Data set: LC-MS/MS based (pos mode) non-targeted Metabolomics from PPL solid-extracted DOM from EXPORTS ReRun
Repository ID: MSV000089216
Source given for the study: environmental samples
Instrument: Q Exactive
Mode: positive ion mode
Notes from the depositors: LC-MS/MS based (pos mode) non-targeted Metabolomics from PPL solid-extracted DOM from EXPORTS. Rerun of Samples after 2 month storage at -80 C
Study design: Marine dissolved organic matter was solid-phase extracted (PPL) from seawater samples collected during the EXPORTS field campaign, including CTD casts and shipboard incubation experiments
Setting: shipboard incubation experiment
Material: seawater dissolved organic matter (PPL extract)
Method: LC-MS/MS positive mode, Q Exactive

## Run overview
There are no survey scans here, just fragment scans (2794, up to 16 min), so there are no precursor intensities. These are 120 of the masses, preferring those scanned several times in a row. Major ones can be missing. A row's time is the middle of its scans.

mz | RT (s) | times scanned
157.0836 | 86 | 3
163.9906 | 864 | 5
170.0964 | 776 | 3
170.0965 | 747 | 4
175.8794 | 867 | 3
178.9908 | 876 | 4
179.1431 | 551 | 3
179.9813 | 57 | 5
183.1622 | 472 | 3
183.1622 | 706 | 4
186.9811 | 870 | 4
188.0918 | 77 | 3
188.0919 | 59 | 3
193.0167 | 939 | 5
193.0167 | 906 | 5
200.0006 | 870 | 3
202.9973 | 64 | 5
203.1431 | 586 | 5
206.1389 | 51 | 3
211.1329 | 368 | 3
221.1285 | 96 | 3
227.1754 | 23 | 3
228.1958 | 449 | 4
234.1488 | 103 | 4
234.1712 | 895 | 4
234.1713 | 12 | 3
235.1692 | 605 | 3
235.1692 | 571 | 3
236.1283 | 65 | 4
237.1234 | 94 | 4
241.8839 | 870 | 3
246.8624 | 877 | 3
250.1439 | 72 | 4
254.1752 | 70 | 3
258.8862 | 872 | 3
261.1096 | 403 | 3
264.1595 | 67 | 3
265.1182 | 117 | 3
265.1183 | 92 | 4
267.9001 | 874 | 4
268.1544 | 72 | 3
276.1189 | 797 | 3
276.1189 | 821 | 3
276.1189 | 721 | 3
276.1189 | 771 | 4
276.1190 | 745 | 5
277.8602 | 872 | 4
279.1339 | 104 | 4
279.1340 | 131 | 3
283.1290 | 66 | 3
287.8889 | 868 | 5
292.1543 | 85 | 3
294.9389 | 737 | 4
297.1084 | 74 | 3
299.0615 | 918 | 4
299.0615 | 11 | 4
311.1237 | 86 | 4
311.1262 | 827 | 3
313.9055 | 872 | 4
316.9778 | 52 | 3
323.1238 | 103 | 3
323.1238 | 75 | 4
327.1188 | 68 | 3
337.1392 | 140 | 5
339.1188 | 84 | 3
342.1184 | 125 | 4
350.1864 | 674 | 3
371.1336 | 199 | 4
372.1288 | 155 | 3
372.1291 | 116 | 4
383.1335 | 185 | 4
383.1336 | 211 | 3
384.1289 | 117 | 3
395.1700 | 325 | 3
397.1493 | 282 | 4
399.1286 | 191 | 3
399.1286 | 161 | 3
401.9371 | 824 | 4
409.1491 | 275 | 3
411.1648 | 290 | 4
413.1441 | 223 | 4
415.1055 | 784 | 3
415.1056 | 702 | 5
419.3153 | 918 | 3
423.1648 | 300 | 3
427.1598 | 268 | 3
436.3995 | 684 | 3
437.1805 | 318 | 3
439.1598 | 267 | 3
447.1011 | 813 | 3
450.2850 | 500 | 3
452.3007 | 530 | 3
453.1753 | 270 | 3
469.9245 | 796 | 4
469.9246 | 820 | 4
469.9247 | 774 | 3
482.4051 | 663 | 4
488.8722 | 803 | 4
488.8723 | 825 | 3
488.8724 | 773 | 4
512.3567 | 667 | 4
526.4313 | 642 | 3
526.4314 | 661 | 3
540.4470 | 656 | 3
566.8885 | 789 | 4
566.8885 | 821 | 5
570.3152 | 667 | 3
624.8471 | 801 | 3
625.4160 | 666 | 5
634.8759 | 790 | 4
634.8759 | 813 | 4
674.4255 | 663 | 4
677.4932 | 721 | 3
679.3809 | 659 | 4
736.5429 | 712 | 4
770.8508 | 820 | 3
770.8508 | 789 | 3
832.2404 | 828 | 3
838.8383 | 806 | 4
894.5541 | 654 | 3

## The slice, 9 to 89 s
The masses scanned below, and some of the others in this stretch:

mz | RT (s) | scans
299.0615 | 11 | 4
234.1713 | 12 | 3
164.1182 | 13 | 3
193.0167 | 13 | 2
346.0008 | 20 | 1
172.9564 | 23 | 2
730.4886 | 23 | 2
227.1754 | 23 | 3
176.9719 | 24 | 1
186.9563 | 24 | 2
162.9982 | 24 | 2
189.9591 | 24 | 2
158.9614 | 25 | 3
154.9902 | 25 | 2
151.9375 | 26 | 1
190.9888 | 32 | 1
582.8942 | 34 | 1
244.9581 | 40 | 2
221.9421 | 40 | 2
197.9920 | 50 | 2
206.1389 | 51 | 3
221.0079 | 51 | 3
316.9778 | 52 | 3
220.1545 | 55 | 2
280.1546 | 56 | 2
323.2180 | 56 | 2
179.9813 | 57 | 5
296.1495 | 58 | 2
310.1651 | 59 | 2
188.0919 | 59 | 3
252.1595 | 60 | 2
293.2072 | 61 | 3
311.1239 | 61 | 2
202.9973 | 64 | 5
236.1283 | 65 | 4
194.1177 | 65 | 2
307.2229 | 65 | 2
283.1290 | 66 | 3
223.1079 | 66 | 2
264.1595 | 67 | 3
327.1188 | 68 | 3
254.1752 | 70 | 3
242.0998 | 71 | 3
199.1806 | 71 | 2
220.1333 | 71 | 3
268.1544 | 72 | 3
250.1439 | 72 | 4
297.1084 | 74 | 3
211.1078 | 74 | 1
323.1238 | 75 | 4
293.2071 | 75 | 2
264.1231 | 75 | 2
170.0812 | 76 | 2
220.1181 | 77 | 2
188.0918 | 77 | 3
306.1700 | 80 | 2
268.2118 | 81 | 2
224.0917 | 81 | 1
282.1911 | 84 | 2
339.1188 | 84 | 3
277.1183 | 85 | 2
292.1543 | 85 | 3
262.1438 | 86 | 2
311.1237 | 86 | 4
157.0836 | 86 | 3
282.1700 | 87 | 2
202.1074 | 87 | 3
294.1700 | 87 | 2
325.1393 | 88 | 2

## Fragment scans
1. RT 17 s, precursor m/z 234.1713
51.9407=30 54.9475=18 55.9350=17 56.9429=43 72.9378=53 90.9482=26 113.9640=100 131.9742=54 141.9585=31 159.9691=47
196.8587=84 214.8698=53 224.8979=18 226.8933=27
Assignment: The ion is C12H20N5+. This scan alone may not settle the call. Some main peaks are unassigned, so the spectrum may be mixed.

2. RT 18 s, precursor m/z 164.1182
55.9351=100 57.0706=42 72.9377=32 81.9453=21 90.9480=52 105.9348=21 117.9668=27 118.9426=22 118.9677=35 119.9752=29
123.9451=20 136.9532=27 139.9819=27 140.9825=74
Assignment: Likely inorganic or metal-containing ion.

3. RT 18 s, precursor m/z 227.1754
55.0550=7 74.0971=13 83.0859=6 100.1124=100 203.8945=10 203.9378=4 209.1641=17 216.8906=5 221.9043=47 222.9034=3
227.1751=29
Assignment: Tentatively 1,8-diazacyclotetradecane-2,7-dione, O=C1CCCCC(=O)NCCCCCCN1 (C12H22N2O2, [M+H]+). This scan alone may not settle the call.
Fragment ions:
  227.1751 precursor
  100.1124 C6H14N+
  83.0859 C6H11+
  74.0971 C4H12N+
  55.0550 C4H7+
Ranked candidates for C12H22N2O2 [M+H]+:
  1,8-diazacyclotetradecane-2,7-dione, O=C1CCCCC(=O)NCCCCCCN1: 0.59
  not listed: 0.41

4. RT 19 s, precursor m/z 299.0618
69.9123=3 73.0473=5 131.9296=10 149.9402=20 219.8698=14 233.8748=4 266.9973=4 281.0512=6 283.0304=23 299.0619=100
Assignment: Likely inorganic or metal-containing ion. This scan alone may not settle the call.

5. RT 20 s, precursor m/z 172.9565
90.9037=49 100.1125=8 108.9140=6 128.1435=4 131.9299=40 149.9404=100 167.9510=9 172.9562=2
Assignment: Likely inorganic or metal-containing ion.

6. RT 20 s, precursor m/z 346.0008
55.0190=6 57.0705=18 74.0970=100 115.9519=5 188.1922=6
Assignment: Likely inorganic or metal-containing ion. This scan alone may not settle the call.

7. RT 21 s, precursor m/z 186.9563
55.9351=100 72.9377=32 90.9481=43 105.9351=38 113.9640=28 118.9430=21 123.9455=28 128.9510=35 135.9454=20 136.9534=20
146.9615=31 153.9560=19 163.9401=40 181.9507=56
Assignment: Likely inorganic or metal-containing ion.

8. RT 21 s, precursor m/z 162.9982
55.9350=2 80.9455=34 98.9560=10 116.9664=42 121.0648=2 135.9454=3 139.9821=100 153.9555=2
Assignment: Likely inorganic or metal-containing ion.

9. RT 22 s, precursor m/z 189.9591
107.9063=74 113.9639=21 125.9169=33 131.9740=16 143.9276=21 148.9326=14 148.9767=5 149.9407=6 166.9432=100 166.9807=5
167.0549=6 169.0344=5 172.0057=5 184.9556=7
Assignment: Likely inorganic or metal-containing ion.

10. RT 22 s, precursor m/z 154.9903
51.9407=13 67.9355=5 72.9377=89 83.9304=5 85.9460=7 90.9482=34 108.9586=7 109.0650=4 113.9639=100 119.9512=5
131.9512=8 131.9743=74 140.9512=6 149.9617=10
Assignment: Likely inorganic or metal-containing ion.

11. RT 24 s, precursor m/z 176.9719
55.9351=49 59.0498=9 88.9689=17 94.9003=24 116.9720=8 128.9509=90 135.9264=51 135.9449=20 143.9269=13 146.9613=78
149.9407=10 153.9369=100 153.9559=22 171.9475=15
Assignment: Likely inorganic or metal-containing ion.

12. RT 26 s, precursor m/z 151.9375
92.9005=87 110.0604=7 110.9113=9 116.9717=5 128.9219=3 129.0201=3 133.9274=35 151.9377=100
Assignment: Likely inorganic or metal-containing ion.

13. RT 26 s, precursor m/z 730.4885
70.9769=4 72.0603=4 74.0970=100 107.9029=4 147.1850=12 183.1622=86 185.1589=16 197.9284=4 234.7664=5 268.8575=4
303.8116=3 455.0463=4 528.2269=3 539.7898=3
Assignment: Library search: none. Tentative formulas, best first: C42H68NO9+ 0.24. Fragments with one fitting formula: 74.0970 C4H12N+.

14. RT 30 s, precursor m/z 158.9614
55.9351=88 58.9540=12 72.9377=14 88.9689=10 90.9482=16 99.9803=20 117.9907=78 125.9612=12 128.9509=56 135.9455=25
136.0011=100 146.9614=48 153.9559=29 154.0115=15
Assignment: Likely salt cluster ion.

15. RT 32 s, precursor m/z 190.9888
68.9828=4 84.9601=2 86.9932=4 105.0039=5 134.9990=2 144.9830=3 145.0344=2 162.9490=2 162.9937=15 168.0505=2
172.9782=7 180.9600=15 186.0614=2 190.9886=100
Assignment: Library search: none. No formula scored well. Precursor loses H2O to 172.9782, CO to 162.9937, CH2O2 to 144.9830.

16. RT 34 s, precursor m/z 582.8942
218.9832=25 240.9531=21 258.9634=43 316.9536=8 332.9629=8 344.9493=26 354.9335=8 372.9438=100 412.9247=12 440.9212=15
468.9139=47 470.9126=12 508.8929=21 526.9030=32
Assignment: Likely inorganic or metal-containing ion.

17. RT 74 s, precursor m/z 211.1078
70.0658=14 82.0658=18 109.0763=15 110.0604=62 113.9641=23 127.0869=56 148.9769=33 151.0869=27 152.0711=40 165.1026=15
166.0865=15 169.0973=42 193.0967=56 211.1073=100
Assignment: The ion is C10H15N2O3+.
Fragment ions:
  211.1073 precursor
  193.0967 C10H13N2O2+ (H2O lost)
  169.0973 C8H13N2O2+ (C2H2O lost)
  166.0865 C9H12NO2+ (CH3NO lost)
  165.1026 C9H13N2O+ (CH2O2 lost)
  152.0711 C8H10NO2+ (C2H5NO lost)
  151.0869 C8H11N2O+ (C2H4O2 lost)
  127.0869 C6H11N2O+ (C4H4O2 lost)
  110.0604 C6H8NO+
  109.0763 C6H9N2+
  82.0658 C5H8N+
  70.0658 C4H8N+

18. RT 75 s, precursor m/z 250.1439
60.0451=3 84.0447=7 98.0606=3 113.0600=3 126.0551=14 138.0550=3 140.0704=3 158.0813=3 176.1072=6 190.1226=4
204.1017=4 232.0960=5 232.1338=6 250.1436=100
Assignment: The ion is C14H20NO3+.
Fragment ions:
  250.1436 precursor
  232.1338 C14H18NO2+ (H2O lost)
  204.1017 C12H14NO2+ (C2H6O lost)
  190.1226 C12H16NO+ (C2H4O2 lost)
  176.1072 C11H14NO+ (C3H6O2 lost)
  158.0813 C7H12NO3+ (C7H8 lost)
  140.0704 C7H10NO2+
  138.0550 C7H8NO2+
  126.0551 C6H8NO2+
  113.0600 C6H9O2+
  98.0606 C5H8NO+
  84.0447 C4H6NO+
  60.0451 C2H6NO+

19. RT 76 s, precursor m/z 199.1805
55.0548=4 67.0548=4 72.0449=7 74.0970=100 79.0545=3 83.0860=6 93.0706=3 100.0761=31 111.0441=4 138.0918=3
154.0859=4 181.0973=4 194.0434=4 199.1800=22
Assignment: Ion C11H23N2O+, likely [M+H]+ of C11H22N2O; structure open. Likely class: Organic carbonic acids and derivatives.
Fragment ions:
  199.1800 precursor
  100.0761 C5H10NO+ (C6H13N lost)
  83.0860 C6H11+
  74.0970 C4H12N+
  72.0449 C3H6NO+
Ranked candidates for C11H22N2O [M+H]+:
  3-cyclohexyl-1,1-diethylurea, CCN(CC)C(=O)NC1CCCCC1: 0.20
  not listed: 0.80

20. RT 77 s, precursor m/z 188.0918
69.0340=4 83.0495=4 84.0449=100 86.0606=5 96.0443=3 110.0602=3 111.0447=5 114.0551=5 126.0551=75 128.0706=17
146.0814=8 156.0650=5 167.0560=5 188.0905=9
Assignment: The ion is C8H14NO4+.
Fragment ions:
  188.0905 precursor
  156.0650 C7H10NO3+ (CH4O lost)
  146.0814 C6H12NO3+ (C2H2O lost)
  128.0706 C6H10NO2+ (C2H4O2 lost)
  126.0551 C6H8NO2+ (C2H6O2 lost)
  114.0551 C5H8NO2+ (C3H6O2 lost)
  111.0447 C6H7O2+ (C2H7NO2 lost)
  86.0606 C4H8NO+
  84.0449 C4H6NO+
  69.0340 C4H5O+

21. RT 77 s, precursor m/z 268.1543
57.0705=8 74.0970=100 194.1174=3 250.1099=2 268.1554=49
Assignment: The ion is C14H22NO4+.
Fragment ions:
  268.1554 precursor
  74.0970 C4H12N+
  57.0705 C4H9+

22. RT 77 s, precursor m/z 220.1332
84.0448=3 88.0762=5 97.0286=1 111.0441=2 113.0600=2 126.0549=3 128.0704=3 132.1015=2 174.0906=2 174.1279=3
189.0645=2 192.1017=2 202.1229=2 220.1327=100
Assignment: The ion is C13H18NO2+.
Fragment ions:
  220.1327 precursor
  202.1229 C13H16NO+ (H2O lost)
  192.1017 C11H14NO2+ (C2H4 lost)
  174.1279 C12H16N+ (CH2O2 lost)
  132.1015 C6H14NO2+ (C7H4 lost)
  128.0704 C6H10NO2+ (C7H8 lost)
  126.0549 C6H8NO2+ (C7H10 lost)
  113.0600 C6H9O2+
  111.0441 C6H7O2+
  97.0286 C5H5O2+
  88.0762 C4H10NO+
  84.0448 C4H6NO+

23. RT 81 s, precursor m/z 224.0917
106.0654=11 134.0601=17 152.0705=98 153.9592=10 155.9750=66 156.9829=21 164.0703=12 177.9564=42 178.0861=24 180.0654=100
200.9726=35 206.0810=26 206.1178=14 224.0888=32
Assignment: The ion is C11H14NO4+.
Fragment ions:
  206.0810 C11H12NO3+ (H2O lost)
  180.0654 C9H10NO3+ (C2H4O lost)
  178.0861 C10H12NO2+ (CH2O2 lost)
  164.0703 C9H10NO2+ (C2H4O2 lost)
  152.0705 C8H10NO2+ (C3H4O2 lost)
  134.0601 C8H8NO+ (C3H6O3 lost)
  106.0654 C7H8N+

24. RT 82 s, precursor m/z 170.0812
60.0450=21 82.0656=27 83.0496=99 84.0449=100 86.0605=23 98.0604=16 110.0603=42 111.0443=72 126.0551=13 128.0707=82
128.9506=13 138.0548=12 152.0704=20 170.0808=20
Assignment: The ion is C8H12NO3+. Possibly formed in the source.
Fragment ions:
  170.0808 precursor
  152.0704 C8H10NO2+ (H2O lost)
  138.0548 C7H8NO2+ (CH4O lost)
  128.0707 C6H10NO2+ (C2H2O lost)
  126.0551 C6H8NO2+ (C2H4O lost)
  111.0443 C6H7O2+ (C2H5NO lost)
  110.0603 C6H8NO+ (C2H4O2 lost)
  98.0604 C5H8NO+ (C3H4O2 lost)
  86.0605 C4H8NO+ (C4H4O2 lost)
  84.0449 C4H6NO+ (C4H6O2 lost)
  83.0496 C5H7O+ (C3H5NO2 lost)
  82.0656 C5H8N+ (C3H4O3 lost)
  60.0450 C2H6NO+

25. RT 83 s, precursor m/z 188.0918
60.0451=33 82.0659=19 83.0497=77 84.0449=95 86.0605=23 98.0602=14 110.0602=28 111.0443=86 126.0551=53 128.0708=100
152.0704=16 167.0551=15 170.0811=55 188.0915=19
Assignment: The ion is C8H14NO4+. Likely class: Organooxygen compounds.
Fragment ions:
  188.0915 precursor
  170.0811 C8H12NO3+ (H2O lost)
  152.0704 C8H10NO2+ (2 H2O lost)
  128.0708 C6H10NO2+ (C2H4O2 lost)
  126.0551 C6H8NO2+ (C2H6O2 lost)
  111.0443 C6H7O2+ (C2H7NO2 lost)
  110.0602 C6H8NO+ (C2H6O3 lost)
  98.0602 C5H8NO+ (C3H6O3 lost)
  86.0605 C4H8NO+
  84.0449 C4H6NO+
  83.0497 C5H7O+
  82.0659 C5H8N+
  60.0451 C2H6NO+

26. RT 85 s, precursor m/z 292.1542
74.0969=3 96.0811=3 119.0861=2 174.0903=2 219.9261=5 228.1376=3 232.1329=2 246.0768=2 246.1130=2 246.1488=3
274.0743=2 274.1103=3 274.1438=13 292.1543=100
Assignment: The ion is C16H22NO4+.
Fragment ions:
  292.1543 precursor
  274.1438 C16H20NO3+ (H2O lost)
  246.1488 C15H20NO2+ (CH2O2 lost)
  246.1130 C14H16NO3+ (C2H6O lost)
  232.1329 C14H18NO2+ (C2H4O2 lost)
  119.0861 C9H11+
  96.0811 C6H10N+
  74.0969 C4H12N+

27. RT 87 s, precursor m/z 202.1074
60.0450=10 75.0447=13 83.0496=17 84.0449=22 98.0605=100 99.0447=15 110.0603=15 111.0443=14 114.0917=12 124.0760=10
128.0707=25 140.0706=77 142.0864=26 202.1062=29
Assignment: The ion is C9H16NO4+.
Fragment ions:
  202.1062 precursor
  142.0864 C7H12NO2+ (C2H4O2 lost)
  140.0706 C7H10NO2+ (C2H6O2 lost)
  128.0707 C6H10NO2+ (C3H6O2 lost)
  124.0760 C7H10NO+ (C2H6O3 lost)
  114.0917 C6H12NO+ (C3H4O3 lost)
  111.0443 C6H7O2+ (C3H9NO2 lost)
  110.0603 C6H8NO+ (C3H8O3 lost)
  99.0447 C5H7O2+
  98.0605 C5H8NO+
  84.0449 C4H6NO+
  83.0496 C5H7O+
  75.0447 C3H7O2+
  60.0450 C2H6NO+

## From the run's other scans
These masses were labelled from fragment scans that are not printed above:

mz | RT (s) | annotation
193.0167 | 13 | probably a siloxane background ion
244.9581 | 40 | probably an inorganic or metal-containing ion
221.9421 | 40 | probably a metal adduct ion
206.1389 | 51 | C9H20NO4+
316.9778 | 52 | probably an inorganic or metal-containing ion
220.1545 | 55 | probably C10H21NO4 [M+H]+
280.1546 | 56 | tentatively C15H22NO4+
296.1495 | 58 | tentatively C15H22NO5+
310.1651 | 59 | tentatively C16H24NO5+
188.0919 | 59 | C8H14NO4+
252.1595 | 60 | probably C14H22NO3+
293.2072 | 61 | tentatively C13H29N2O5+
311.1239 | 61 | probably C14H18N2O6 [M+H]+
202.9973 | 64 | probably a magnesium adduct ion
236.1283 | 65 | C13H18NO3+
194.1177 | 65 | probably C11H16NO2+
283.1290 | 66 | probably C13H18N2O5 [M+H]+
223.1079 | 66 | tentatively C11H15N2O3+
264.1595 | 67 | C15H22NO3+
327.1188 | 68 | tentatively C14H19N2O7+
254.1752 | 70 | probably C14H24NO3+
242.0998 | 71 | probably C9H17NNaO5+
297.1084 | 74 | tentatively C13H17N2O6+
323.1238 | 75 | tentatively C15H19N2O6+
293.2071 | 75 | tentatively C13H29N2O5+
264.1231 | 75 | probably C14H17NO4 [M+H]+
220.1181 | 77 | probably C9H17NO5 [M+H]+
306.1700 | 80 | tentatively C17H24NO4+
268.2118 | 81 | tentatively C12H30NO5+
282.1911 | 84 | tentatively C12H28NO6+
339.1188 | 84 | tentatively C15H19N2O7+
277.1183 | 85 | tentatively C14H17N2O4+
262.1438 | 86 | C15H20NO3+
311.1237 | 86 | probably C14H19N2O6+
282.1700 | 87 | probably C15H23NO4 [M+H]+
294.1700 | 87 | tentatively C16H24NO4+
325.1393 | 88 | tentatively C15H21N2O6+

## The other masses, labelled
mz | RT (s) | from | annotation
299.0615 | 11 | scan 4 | probably an inorganic or metal-containing ion
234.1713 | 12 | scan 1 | probably C12H20N5+ (the spectrum may be mixed)
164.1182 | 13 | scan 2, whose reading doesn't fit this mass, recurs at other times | no label (perhaps background, or a peak's tail)
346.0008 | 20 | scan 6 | probably an inorganic or metal-containing ion
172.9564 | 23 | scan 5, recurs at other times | probably an inorganic or metal-containing ion (perhaps background, or a peak's tail)
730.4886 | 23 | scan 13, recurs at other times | no label (perhaps background, or a peak's tail)
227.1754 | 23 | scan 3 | tentatively 1,8-diazacyclotetradecane-2,7-dione, C12H22N2O2 [M+H]+, usually a lab contaminant
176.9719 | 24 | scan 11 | probably an inorganic or metal-containing ion
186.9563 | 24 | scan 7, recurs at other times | probably an inorganic or metal-containing ion (perhaps background, or a peak's tail)
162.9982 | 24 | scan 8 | probably an inorganic or metal-containing ion
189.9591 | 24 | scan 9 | probably an inorganic or metal-containing ion
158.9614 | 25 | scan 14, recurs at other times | probably a salt cluster ion (perhaps background, or a peak's tail)
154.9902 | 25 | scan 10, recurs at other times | probably an inorganic or metal-containing ion (perhaps background, or a peak's tail)
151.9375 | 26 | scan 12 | probably an inorganic or metal-containing ion
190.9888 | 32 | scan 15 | no label
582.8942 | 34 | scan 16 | probably an inorganic or metal-containing ion
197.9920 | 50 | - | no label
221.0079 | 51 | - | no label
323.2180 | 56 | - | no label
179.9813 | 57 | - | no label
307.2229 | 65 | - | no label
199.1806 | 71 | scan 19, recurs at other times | probably C11H22N2O [M+H]+ (perhaps background, or a peak's tail)
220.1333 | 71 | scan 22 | C13H18NO2+
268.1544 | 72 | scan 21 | C14H22NO4+
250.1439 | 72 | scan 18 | C14H20NO3+
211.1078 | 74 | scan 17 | C10H15N2O3+
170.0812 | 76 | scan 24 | C8H12NO3+
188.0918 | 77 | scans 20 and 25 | C8H14NO4+
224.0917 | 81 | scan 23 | C11H14NO4+
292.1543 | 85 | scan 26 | C16H22NO4+
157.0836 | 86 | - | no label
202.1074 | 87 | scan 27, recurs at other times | C9H16NO4+ (perhaps background, or a peak's tail)